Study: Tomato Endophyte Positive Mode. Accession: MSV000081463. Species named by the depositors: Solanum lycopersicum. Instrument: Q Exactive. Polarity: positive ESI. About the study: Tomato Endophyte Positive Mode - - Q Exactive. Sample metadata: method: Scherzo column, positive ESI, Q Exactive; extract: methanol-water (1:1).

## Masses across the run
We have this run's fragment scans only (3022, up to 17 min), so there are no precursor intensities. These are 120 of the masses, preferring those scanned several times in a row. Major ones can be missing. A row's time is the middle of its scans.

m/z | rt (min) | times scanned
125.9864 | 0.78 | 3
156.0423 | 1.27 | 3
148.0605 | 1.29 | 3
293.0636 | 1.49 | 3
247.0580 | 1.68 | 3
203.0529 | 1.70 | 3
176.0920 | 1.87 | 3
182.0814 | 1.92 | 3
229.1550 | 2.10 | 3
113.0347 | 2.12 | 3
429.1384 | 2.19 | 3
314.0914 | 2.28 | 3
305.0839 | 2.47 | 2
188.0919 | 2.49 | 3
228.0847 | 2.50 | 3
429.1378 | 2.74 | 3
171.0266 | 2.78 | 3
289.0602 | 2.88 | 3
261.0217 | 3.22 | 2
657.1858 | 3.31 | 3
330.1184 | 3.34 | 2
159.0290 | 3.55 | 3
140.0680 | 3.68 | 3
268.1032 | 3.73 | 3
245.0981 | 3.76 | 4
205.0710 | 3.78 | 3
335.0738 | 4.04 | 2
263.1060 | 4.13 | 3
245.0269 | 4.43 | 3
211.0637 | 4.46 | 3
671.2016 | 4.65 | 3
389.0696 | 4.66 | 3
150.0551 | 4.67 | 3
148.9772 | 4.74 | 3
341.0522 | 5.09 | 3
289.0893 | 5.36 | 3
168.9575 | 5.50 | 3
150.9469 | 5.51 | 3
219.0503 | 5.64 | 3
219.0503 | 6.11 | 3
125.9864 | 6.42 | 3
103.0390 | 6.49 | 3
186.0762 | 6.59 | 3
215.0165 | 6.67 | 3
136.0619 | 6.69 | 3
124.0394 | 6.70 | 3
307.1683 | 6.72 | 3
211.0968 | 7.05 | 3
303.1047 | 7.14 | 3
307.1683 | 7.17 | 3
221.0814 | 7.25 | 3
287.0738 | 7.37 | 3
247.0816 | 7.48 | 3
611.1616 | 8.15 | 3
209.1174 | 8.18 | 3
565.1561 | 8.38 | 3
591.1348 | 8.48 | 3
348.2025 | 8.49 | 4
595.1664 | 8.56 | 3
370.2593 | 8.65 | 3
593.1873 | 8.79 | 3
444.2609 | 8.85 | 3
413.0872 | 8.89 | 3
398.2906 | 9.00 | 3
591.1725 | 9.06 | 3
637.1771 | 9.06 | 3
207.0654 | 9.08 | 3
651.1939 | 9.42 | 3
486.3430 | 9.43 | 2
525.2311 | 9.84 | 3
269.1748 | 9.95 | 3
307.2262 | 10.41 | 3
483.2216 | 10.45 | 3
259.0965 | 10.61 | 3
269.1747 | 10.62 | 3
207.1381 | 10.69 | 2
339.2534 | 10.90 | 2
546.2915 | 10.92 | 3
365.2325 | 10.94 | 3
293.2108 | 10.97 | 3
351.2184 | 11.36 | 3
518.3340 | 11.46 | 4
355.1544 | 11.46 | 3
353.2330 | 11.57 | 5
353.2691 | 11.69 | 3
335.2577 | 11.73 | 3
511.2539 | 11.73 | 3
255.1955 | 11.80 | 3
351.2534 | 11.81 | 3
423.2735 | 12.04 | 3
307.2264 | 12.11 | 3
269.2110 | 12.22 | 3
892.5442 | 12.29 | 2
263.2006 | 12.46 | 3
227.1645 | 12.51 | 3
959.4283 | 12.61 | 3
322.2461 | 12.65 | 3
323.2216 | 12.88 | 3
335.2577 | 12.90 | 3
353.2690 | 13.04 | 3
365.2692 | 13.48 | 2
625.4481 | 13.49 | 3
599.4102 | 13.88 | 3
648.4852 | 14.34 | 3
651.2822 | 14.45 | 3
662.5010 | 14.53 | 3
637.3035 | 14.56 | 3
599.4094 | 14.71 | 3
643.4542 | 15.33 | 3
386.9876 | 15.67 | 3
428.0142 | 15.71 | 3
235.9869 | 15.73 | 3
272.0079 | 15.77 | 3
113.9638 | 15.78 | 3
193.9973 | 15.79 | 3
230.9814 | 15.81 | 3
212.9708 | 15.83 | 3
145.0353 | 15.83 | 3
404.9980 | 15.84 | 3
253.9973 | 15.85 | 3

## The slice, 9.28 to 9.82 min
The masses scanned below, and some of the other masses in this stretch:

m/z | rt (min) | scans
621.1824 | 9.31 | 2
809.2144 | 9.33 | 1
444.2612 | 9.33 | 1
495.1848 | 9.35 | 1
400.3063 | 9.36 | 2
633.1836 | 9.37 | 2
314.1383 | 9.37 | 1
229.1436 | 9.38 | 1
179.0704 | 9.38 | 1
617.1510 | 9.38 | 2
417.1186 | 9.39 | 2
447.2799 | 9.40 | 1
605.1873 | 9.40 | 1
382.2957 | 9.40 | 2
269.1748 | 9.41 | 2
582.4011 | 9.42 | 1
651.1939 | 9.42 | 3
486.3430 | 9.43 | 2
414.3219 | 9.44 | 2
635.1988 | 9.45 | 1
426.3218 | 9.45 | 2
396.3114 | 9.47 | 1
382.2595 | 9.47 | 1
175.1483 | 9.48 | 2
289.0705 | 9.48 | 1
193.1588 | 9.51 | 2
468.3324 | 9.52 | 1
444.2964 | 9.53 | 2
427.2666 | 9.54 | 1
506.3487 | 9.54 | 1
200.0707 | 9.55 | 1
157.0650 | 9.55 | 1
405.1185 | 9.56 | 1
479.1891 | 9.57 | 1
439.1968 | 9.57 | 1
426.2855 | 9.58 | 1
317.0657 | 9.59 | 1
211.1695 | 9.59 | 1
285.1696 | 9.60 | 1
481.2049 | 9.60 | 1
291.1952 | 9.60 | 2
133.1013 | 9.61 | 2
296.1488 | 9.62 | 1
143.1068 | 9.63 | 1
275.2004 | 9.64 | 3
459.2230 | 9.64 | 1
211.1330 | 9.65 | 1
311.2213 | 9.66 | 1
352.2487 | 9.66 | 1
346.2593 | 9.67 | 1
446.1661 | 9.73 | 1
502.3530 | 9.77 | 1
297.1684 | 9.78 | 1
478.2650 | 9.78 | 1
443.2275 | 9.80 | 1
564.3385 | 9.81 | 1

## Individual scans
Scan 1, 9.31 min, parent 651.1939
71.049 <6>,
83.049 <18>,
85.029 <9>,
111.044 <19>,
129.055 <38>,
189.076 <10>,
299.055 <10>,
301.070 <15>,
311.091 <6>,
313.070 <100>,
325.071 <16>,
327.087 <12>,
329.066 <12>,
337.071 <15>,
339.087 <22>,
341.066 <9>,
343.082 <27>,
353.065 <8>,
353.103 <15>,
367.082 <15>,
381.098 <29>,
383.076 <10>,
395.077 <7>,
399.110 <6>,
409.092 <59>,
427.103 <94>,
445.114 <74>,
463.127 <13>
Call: Likely formula C30H34O16 ([M+H]+, ion C30H35O16+). Class: Flavonoids.
Peak formulas, by exact mass:
  445.114 C22H21O10+
  427.103 C22H19O9+
  409.092 C22H17O8+
  399.110 C21H19O8+
  395.077 C21H15O8+
  383.076 C20H15O8+
  381.098 C21H17O7+
  367.082 C20H15O7+
  353.103 C20H17O6+
  353.065 C19H13O7+
  343.082 C18H15O7+
  341.066 C18H13O7+
  339.087 C19H15O6+
  337.071 C19H13O6+
  329.066 C17H13O7+
  327.087 C18H15O6+
  325.071 C18H13O6+
  313.070 C17H13O6+
  311.091 C18H15O5+
  301.070 C16H13O6+
  299.055 C16H11O6+
  189.076 C8H13O5+
  129.055 C6H9O3+
  111.044 C6H7O2+
  85.029 C4H5O2+
  83.049 C5H7O+
  71.049 C4H7O+

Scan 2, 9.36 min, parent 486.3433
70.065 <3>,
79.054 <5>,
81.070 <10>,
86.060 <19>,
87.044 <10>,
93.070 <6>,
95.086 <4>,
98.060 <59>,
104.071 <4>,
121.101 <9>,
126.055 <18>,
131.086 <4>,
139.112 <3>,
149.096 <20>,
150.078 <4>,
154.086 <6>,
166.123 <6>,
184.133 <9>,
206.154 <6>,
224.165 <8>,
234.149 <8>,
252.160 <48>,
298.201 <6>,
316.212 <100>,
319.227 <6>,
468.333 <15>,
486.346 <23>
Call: The ion is C26H48NO7+.
Peak formulas, by exact mass:
  486.346 C26H48NO7+ (precursor)
  468.333 C26H46NO6+ (H2O lost)
  316.212 C16H30NO5+
  298.201 C16H28NO4+
  252.160 C14H22NO3+
  234.149 C14H20NO2+
  224.165 C13H22NO2+
  206.154 C13H20NO+
  184.133 C10H18NO2+
  166.123 C10H16NO+
  154.086 C8H12NO2+
  149.096 C10H13O+
  131.086 C10H11+
  126.055 C6H8NO2+
  121.101 C9H13+
  104.071 C4H10NO2+
  98.060 C5H8NO+
  93.070 C7H9+
  87.044 C4H7O2+
  86.060 C4H8NO+
  81.070 C6H9+
  79.054 C6H7+

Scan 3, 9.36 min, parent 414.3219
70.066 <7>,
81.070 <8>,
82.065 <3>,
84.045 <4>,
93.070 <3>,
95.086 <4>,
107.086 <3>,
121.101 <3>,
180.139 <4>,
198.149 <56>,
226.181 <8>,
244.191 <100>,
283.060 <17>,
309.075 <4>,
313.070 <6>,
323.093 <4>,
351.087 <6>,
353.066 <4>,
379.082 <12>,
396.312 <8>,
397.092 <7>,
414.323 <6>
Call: The ion is C23H44NO5+.
Peak formulas, by exact mass:
  414.323 C23H44NO5+ (precursor)
  396.312 C23H42NO4+ (H2O lost)
  244.191 C13H26NO3+
  226.181 C13H24NO2+
  198.149 C11H20NO2+
  180.139 C11H18NO+
  84.045 C4H6NO+
  81.070 C6H9+
  70.066 C4H8N+

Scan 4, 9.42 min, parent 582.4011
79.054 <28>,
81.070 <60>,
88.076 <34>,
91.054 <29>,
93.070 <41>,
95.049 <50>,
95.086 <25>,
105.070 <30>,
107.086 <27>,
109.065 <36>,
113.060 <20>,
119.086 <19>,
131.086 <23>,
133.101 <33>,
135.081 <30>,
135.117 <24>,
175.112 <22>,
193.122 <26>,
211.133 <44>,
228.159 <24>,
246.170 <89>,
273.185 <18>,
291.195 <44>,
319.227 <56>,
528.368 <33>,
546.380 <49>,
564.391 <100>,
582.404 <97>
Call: The ion is C32H56NO8+.
Peak formulas, by exact mass:
  582.404 C32H56NO8+ (precursor)
  564.391 C32H54NO7+ (H2O lost)
  546.380 C32H52NO6+ (2 H2O lost)
  528.368 C32H50NO5+ (3 H2O lost)
  319.227 C20H31O3+
  291.195 C18H27O3+
  273.185 C18H25O2+
  246.170 C12H24NO4+
  228.159 C12H22NO3+
  211.133 C12H19O3+
  193.122 C12H17O2+
  175.112 C12H15O+
  135.117 C10H15+
  135.081 C9H11O+
  133.101 C10H13+
  131.086 C10H11+
  119.086 C9H11+
  113.060 C6H9O2+
  109.065 C7H9O+
  107.086 C8H11+
  105.070 C8H9+
  95.086 C7H11+
  95.049 C6H7O+
  93.070 C7H9+
  91.054 C7H7+
  88.076 C4H10NO+
  81.070 C6H9+
  79.054 C6H7+

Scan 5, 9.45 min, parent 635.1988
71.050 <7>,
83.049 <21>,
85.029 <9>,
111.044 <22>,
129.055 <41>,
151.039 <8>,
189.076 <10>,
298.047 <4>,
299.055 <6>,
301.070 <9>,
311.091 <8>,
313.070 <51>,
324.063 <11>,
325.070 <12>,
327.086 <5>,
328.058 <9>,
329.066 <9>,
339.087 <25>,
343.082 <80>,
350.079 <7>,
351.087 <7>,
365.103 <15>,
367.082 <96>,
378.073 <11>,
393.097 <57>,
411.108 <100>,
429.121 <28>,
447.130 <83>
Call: Likely formula C30H34O15 ([M+H]+, ion C30H35O15+).
Peak formulas, by exact mass:
  447.130 C22H23O10+
  411.108 C22H19O8+
  393.097 C22H17O7+
  378.073 C21H14O7+•
  367.082 C20H15O7+
  365.103 C21H17O6+
  351.087 C20H15O6+
  343.082 C18H15O7+
  339.087 C19H15O6+
  329.066 C17H13O7+
  327.086 C18H15O6+
  325.070 C18H13O6+
  324.063 C18H12O6+•
  313.070 C17H13O6+
  311.091 C18H15O5+
  301.070 C16H13O6+
  299.055 C16H11O6+
  189.076 C8H13O5+
  151.039 C8H7O3+
  129.055 C6H9O3+
  111.044 C6H7O2+
  85.029 C4H5O2+
  83.049 C5H7O+
  71.050 C4H7O+

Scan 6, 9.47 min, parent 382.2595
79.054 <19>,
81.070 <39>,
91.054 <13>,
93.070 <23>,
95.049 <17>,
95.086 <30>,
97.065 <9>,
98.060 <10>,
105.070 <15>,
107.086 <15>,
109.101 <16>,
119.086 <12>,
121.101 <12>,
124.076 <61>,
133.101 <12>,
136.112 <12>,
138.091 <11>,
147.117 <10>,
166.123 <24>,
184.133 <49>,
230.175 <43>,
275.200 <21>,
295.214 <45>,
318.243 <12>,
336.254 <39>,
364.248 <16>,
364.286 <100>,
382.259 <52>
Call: Ion formula probably C21H36NO5+.
Peak formulas, by exact mass:
  382.259 C21H36NO5+ (precursor)
  364.248 C21H34NO4+ (H2O lost)
  336.254 C20H34NO3+ (CH2O2 lost)
  318.243 C20H32NO2+ (CH2O2 + H2O lost)
  295.214 C17H29NO3+•
  275.200 C18H27O2+
  230.175 C12H24NO3+
  184.133 C10H18NO2+
  166.123 C10H16NO+
  147.117 C11H15+
  138.091 C8H12NO+
  136.112 C9H14N+
  133.101 C10H13+
  124.076 C7H10NO+
  121.101 C9H13+
  119.086 C9H11+
  109.101 C8H13+
  107.086 C8H11+
  105.070 C8H9+
  98.060 C5H8NO+
  97.065 C6H9O+
  95.086 C7H11+
  95.049 C6H7O+
  93.070 C7H9+
  91.054 C7H7+
  81.070 C6H9+
  79.054 C6H7+

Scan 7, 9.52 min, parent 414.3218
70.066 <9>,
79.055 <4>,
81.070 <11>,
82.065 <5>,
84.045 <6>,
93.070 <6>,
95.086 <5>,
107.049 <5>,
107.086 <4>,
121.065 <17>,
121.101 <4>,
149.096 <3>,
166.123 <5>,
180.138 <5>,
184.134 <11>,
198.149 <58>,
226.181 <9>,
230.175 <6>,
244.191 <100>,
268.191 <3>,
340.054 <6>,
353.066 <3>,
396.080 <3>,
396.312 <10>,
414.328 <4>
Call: Likely formula C23H43NO5 ([M+H]+, ion C23H44NO5+).
Peak formulas, by exact mass:
  396.312 C23H42NO4+ (H2O lost)
  244.191 C13H26NO3+
  230.175 C12H24NO3+
  226.181 C13H24NO2+
  198.149 C11H20NO2+
  184.134 C10H18NO2+
  180.138 C11H18NO+
  166.123 C10H16NO+
  121.065 C8H9O+
  107.086 C8H11+
  107.049 C7H7O+
  95.086 C7H11+
  93.070 C7H9+
  84.045 C4H6NO+
  82.065 C5H8N+
  81.070 C6H9+
  79.055 C6H7+
  70.066 C4H8N+

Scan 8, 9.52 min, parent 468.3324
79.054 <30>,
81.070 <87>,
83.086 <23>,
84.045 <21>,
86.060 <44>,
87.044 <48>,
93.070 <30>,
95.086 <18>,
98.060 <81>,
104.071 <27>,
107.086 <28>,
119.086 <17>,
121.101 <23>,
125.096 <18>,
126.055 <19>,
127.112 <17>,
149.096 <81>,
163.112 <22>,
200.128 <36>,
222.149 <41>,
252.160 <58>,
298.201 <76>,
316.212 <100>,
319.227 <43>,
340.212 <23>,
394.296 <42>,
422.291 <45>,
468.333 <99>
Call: The ion is C26H46NO6+.
Peak formulas, by exact mass:
  468.333 C26H46NO6+ (precursor)
  422.291 C24H40NO5+ (C2H6O lost)
  394.296 C23H40NO4+ (C3H6O2 lost)
  340.212 C18H30NO5+
  319.227 C20H31O3+
  316.212 C16H30NO5+
  298.201 C16H28NO4+
  252.160 C14H22NO3+
  222.149 C13H20NO2+
  200.128 C10H18NO3+
  163.112 C11H15O+
  149.096 C10H13O+
  127.112 C8H15O+
  126.055 C6H8NO2+
  125.096 C8H13O+
  121.101 C9H13+
  119.086 C9H11+
  107.086 C8H11+
  104.071 C4H10NO2+
  98.060 C5H8NO+
  95.086 C7H11+
  93.070 C7H9+
  87.044 C4H7O2+
  86.060 C4H8NO+
  84.045 C4H6NO+
  83.086 C6H11+
  81.070 C6H9+
  79.054 C6H7+

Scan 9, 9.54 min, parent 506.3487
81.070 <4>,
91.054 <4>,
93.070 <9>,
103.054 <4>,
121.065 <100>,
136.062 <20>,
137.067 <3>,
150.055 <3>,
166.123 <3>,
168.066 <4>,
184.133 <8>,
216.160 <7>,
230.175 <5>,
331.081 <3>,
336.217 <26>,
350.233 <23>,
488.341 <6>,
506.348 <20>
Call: Ion formula probably C29H48NO6+.
Peak formulas, by exact mass:
  506.348 C29H48NO6+ (precursor)
  350.233 C20H32NO4+
  336.217 C19H30NO4+
  230.175 C12H24NO3+
  216.160 C11H22NO3+
  184.133 C10H18NO2+
  121.065 C8H9O+
  93.070 C7H9+
  91.054 C7H7+
  81.070 C6H9+

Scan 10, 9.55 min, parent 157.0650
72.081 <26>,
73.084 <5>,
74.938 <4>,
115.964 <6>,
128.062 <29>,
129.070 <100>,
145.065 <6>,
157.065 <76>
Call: The ion is C11H9O+.
Chance of each structure for C11H8O [M+H]+:
  1-Naphthaldehyde, O=Cc1cccc2ccccc12 0.24
  cyclopenta[8]annulen-3-one, O=c1ccc2ccccccc1=2 0.09
  2-Naphthaldehyde, O=Cc1ccc2ccccc2c1 0.06
  4,5-Benzotropone, O=c1ccc2ccccc2cc1 0.04
  something else 0.57
Peak formulas, by exact mass:
  129.070 C10H9+ (CO lost)
  128.062 C10H8+•

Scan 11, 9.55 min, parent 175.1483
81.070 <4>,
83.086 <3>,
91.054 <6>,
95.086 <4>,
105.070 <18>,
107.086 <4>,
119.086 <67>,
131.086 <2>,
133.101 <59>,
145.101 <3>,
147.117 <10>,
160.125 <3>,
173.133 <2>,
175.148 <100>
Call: The ion is C13H19+.
Peak formulas, by exact mass:
  175.148 C13H19+ (precursor)
  147.117 C11H15+ (C2H4 lost)
  145.101 C11H13+ (C2H6 lost)
  133.101 C10H13+ (C3H6 lost)
  119.086 C9H11+ (C4H8 lost)
  107.086 C8H11+ (C5H8 lost)
  105.070 C8H9+ (C5H10 lost)
  95.086 C7H11+ (C6H8 lost)
  91.054 C7H7+ (C6H12 lost)
  83.086 C6H11+ (C7H8 lost)
  81.070 C6H9+ (C7H10 lost)

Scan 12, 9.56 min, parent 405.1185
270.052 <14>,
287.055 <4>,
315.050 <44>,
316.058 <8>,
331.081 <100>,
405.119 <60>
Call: Likely formula C20H20O9 ([M+H]+, ion C20H21O9+).
Peak formulas, by exact mass:
  405.119 C20H21O9+ (precursor)
  331.081 C17H15O7+ (C3H6O2 lost)
  315.050 C16H11O7+ (C4H10O2 lost)
  287.055 C15H11O6+
  270.052 C15H10O5+•

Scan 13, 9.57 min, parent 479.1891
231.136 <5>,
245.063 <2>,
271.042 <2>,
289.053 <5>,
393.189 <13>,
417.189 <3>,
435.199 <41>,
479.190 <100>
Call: Likely formula C22H32O10 ([M+Na]+, ion C22H32NaO10+).
Chance of each structure for C22H32O10 [M+Na]+:
  CC1=CC(=O)CC(C)(C)C1C=CC(C)OC1OC(COC(=O)CC(=O)O)C(O)C(O)C1O (in silico) 0.16
  something else 0.84
Peak formulas, by exact mass:
  479.190 C22H32NaO10+ (precursor)
  435.199 C21H32NaO8+ (CO2 lost)
  417.189 C21H30NaO7+ (CH2O3 lost)
  393.189 C19H30NaO7+ (C3H2O3 lost)
  289.053 C9H14NaO9+
  271.042 C9H12NaO8+
  245.063 C8H14NaO7+
  231.136 C13H20NaO2+

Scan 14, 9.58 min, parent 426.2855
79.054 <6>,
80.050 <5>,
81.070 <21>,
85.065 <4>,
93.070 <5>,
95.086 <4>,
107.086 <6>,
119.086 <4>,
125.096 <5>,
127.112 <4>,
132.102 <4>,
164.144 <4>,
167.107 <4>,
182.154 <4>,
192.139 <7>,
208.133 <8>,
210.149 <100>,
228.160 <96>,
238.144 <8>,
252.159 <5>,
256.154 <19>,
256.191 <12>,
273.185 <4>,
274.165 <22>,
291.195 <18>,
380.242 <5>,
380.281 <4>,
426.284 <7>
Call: The ion is C23H40NO6+.
Peak formulas, by exact mass:
  426.284 C23H40NO6+ (precursor)
  380.281 C22H38NO4+ (CH2O2 lost)
  380.242 C21H34NO5+ (C2H6O lost)
  291.195 C18H27O3+
  274.165 C13H24NO5+
  256.191 C14H26NO3+
  256.154 C13H22NO4+
  252.159 C14H22NO3+
  238.144 C13H20NO3+
  228.160 C12H22NO3+
  210.149 C12H20NO2+
  208.133 C12H18NO2+
  192.139 C12H18NO+
  167.107 C10H15O2+
  132.102 C6H14NO2+
  127.112 C8H15O+
  125.096 C8H13O+
  107.086 C8H11+
  95.086 C7H11+
  93.070 C7H9+
  85.065 C5H9O+
  81.070 C6H9+
  80.050 C5H6N+
  79.054 C6H7+

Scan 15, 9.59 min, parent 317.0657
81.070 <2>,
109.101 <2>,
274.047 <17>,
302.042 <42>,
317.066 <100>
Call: The ion is C16H13O7+.
Peak formulas, by exact mass:
  317.066 C16H13O7+ (precursor)
  302.042 C15H10O7+•
  274.047 C14H10O6+•

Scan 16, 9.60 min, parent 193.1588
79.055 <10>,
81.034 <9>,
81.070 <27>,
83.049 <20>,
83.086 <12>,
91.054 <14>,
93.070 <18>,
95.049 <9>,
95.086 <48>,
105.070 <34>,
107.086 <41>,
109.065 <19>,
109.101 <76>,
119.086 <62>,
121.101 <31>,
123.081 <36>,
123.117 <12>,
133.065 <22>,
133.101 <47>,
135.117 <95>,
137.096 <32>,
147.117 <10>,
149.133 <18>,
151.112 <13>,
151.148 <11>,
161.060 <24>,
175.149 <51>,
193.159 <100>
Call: The ion is C13H21O+.
Peak formulas, by exact mass:
  193.159 C13H21O+ (precursor)
  175.149 C13H19+ (H2O lost)
  151.148 C11H19+ (C2H2O lost)
  151.112 C10H15O+ (C3H6 lost)
  149.133 C11H17+ (C2H4O lost)
  147.117 C11H15+ (C2H6O lost)
  137.096 C9H13O+ (C4H8 lost)
  135.117 C10H15+ (C3H6O lost)
  133.101 C10H13+ (C3H8O lost)
  123.117 C9H15+ (C4H6O lost)
  123.081 C8H11O+ (C5H10 lost)
  121.101 C9H13+ (C4H8O lost)
  119.086 C9H11+ (C4H10O lost)
  109.101 C8H13+ (C5H8O lost)
  109.065 C7H9O+ (C6H12 lost)
  107.086 C8H11+ (C5H10O lost)
  105.070 C8H9+ (C5H12O lost)
  95.086 C7H11+ (C6H10O lost)
  95.049 C6H7O+ (C7H14 lost)
  93.070 C7H9+
  91.054 C7H7+
  83.086 C6H11+
  83.049 C5H7O+
  81.070 C6H9+
  81.034 C5H5O+
  79.055 C6H7+

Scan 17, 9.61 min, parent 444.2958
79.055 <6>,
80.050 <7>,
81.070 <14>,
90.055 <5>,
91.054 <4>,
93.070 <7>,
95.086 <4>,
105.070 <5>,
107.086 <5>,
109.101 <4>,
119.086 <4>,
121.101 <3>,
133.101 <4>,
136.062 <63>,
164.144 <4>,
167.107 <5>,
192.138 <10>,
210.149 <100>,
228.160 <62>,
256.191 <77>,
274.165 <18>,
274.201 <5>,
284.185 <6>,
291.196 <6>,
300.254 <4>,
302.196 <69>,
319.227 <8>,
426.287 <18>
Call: Likely formula C23H41NO7 ([M+H]+, ion C23H42NO7+).
Peak formulas, by exact mass:
  426.287 C23H40NO6+ (H2O lost)
  319.227 C20H31O3+
  302.196 C15H28NO5+
  284.185 C15H26NO4+
  274.201 C14H28NO4+
  274.165 C13H24NO5+
  256.191 C14H26NO3+
  228.160 C12H22NO3+
  210.149 C12H20NO2+
  192.138 C12H18NO+
  167.107 C10H15O2+
  164.144 C11H18N+
  109.101 C8H13+
  107.086 C8H11+
  105.070 C8H9+
  95.086 C7H11+
  93.070 C7H9+
  90.055 C3H8NO2+
  81.070 C6H9+
  80.050 C5H6N+
  79.055 C6H7+

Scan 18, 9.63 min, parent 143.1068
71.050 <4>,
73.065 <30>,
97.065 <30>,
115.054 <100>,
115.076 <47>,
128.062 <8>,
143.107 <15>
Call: The ion is C8H15O2+.
Chance of each structure for C8H14O2 [M+H]+:
  ethyl 3-hexenoate, CCC=CCC(=O)OCC 0.27
  something else 0.73
Peak formulas, by exact mass:
  143.107 C8H15O2+ (precursor)
  115.076 C6H11O2+ (C2H4 lost)
  97.065 C6H9O+ (C2H6O lost)
  73.065 C4H9O+ (C4H6O lost)

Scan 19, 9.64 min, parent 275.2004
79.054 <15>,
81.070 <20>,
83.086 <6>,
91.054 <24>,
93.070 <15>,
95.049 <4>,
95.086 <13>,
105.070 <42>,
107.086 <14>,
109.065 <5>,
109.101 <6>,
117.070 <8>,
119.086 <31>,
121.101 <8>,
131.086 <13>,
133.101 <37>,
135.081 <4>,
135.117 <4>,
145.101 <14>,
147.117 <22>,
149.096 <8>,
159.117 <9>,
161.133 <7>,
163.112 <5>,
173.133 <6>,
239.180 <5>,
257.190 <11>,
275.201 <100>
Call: The ion is C18H27O2+.
Peak formulas, by exact mass:
  275.201 C18H27O2+ (precursor)
  257.190 C18H25O+ (H2O lost)
  239.180 C18H23+ (2 H2O lost)
  173.133 C13H17+
  163.112 C11H15O+
  161.133 C12H17+
  159.117 C12H15+
  149.096 C10H13O+
  147.117 C11H15+
  145.101 C11H13+
  135.117 C10H15+
  135.081 C9H11O+
  133.101 C10H13+
  131.086 C10H11+
  121.101 C9H13+
  119.086 C9H11+
  117.070 C9H9+
  109.101 C8H13+
  109.065 C7H9O+
  107.086 C8H11+
  105.070 C8H9+
  95.086 C7H11+
  95.049 C6H7O+
  93.070 C7H9+
  91.054 C7H7+
  83.086 C6H11+
  81.070 C6H9+
  79.054 C6H7+

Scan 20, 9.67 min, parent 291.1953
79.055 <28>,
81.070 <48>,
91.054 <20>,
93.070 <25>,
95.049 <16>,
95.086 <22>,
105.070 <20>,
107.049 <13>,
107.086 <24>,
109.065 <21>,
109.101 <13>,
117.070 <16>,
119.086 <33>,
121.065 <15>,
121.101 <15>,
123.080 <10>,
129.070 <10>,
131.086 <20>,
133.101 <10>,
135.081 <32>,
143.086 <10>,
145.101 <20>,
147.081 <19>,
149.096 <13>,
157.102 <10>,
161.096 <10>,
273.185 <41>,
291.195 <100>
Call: Level 3: related to the [M+H-H2O]+ ion of FA 18:4+1O, CCC=CCC1C(=O)C=CC1CCCCCCCC(=O)O, with +O (+15.9949 Da). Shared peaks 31, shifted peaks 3. Ion formula C18H27O3+. Most simply an extra oxygen (hydroxylated or oxidized form), position undetermined. The link is tentative.
Peak formulas, by exact mass:
  291.195 C18H27O3+ (precursor)
  273.185 C18H25O2+ (H2O lost)
  161.096 C11H13O+
  157.102 C12H13+
  149.096 C10H13O+
  147.081 C10H11O+
  145.101 C11H13+
  143.086 C11H11+
  135.081 C9H11O+
  133.101 C10H13+
  131.086 C10H11+
  129.070 C10H9+
  123.080 C8H11O+
  121.101 C9H13+
  121.065 C8H9O+
  119.086 C9H11+
  117.070 C9H9+
  109.101 C8H13+
  109.065 C7H9O+
  107.086 C8H11+
  107.049 C7H7O+
  105.070 C8H9+
  95.086 C7H11+
  95.049 C6H7O+
  93.070 C7H9+
  91.054 C7H7+
  81.070 C6H9+
  79.055 C6H7+

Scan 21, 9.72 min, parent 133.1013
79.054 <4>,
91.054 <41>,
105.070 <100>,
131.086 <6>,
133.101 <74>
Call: The ion is C10H13+.
Peak formulas, by exact mass:
  133.101 C10H13+ (precursor)
  105.070 C8H9+ (C2H4 lost)
  91.054 C7H7+ (C3H6 lost)

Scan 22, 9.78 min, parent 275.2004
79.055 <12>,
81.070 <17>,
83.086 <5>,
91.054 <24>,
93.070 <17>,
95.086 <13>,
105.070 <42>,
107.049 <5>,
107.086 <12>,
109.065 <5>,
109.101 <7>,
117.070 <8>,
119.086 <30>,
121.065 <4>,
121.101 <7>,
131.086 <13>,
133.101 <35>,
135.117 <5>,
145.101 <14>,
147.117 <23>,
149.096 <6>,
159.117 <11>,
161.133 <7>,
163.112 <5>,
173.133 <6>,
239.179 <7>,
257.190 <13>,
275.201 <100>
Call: The ion is C18H27O2+.
Peak formulas, by exact mass:
  275.201 C18H27O2+ (precursor)
  257.190 C18H25O+ (H2O lost)
  239.179 C18H23+ (2 H2O lost)
  173.133 C13H17+
  163.112 C11H15O+
  161.133 C12H17+
  159.117 C12H15+
  149.096 C10H13O+
  147.117 C11H15+
  145.101 C11H13+
  135.117 C10H15+
  133.101 C10H13+
  131.086 C10H11+
  121.101 C9H13+
  121.065 C8H9O+
  119.086 C9H11+
  117.070 C9H9+
  109.101 C8H13+
  109.065 C7H9O+
  107.086 C8H11+
  107.049 C7H7O+
  105.070 C8H9+
  95.086 C7H11+
  93.070 C7H9+
  91.054 C7H7+
  83.086 C6H11+
  81.070 C6H9+
  79.055 C6H7+

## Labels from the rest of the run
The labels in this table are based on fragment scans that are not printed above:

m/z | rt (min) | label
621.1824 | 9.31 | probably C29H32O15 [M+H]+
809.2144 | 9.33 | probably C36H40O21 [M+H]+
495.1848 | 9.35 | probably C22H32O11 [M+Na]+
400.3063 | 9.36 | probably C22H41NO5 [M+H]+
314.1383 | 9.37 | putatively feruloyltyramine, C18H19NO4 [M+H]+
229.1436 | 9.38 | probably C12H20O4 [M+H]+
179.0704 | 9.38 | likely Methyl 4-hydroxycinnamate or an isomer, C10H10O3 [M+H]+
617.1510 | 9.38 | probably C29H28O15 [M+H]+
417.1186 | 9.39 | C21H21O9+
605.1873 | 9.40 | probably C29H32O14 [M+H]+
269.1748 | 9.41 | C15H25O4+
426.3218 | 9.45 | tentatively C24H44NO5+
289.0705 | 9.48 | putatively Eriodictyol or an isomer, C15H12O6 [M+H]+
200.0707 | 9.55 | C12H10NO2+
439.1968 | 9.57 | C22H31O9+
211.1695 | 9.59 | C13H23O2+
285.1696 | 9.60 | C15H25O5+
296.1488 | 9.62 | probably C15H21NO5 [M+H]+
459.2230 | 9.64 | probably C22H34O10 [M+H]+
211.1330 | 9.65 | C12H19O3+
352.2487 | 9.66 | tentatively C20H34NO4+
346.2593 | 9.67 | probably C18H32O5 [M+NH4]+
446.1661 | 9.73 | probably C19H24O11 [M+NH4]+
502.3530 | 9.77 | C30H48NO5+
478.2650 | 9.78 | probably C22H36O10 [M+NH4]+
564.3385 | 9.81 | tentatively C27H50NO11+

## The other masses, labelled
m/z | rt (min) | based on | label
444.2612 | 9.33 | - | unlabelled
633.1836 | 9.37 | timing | probably [M+H-H2O]+ of the molecule that gives 651.1939 (C30H34O16)
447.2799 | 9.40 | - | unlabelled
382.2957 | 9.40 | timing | probably [M+H-H2O]+ of the molecule that gives 400.3063 (C22H41NO5)
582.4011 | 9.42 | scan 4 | C32H56NO8+
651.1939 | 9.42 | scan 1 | probably C30H34O16 [M+H]+
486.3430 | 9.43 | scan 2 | C26H48NO7+
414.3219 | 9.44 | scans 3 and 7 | probably C23H43NO5 [M+H]+
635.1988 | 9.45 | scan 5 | probably C30H34O15 [M+H]+
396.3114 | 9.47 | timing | probably [M+H-H2O]+ of the molecule that gives 414.3219 (C23H43NO5)
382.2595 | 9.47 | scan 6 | tentatively C21H36NO5+
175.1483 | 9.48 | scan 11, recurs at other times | C13H19+ (perhaps background, or a peak's tail)
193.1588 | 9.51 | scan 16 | C13H21O+
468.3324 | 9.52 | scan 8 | C26H46NO6+
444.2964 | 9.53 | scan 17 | probably C23H41NO7 [M+H]+
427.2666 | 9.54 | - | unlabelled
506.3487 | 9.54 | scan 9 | tentatively C29H48NO6+
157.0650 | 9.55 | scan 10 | C11H9O+
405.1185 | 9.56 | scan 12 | probably C20H20O9 [M+H]+
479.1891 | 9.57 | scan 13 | probably C22H32O10 [M+Na]+
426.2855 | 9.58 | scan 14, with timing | probably [M+H-H2O]+ of the molecule that gives 444.2964 (C23H41NO7)
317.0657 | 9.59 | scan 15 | C16H13O7+
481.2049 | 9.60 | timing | probably [M+Na]+ of the molecule that gives 459.2230 (C22H34O10)
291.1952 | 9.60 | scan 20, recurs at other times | C18H27O3+ (perhaps background, or a peak's tail)
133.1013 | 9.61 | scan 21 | C10H13+
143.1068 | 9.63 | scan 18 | C8H15O2+
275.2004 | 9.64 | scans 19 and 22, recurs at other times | C18H27O2+ (perhaps background, or a peak's tail)
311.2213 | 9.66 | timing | probably [M+H-H2O]+ of the molecule that gives 346.2593 (C18H32O5)
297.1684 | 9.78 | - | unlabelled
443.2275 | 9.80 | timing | probably [M+H-H2O]+ of the molecule that gives 478.2650 (C22H36O10)

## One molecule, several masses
- At 9.36 min, 2 masses probably come from one molecule, C22H41NO5: 400.3063 [M+H]+ and 382.2957 [M+H-H2O]+.
- At 9.42 min, 2 masses probably come from one molecule, C30H34O16: 651.1939 [M+H]+ and 633.1836 [M+H-H2O]+.
- At 9.44 min, 2 masses probably come from one molecule, C23H43NO5: 414.3219 [M+H]+ and 396.3114 [M+H-H2O]+.
- At 9.53 min, 2 masses probably come from one molecule, C23H41NO7: 444.2964 [M+H]+ and 426.2855 [M+H-H2O]+.
- At 9.64 min, 2 masses probably come from one molecule, C22H34O10: 459.2230 [M+H]+ and 481.2049 [M+Na]+.
- At 9.67 min, 2 masses probably come from one molecule, C18H32O5: 346.2593 [M+NH4]+ and 311.2213 [M+H-H2O]+.
- At 9.78 min, 2 masses probably come from one molecule, C22H36O10: 478.2650 [M+NH4]+ and 443.2275 [M+H-H2O]+.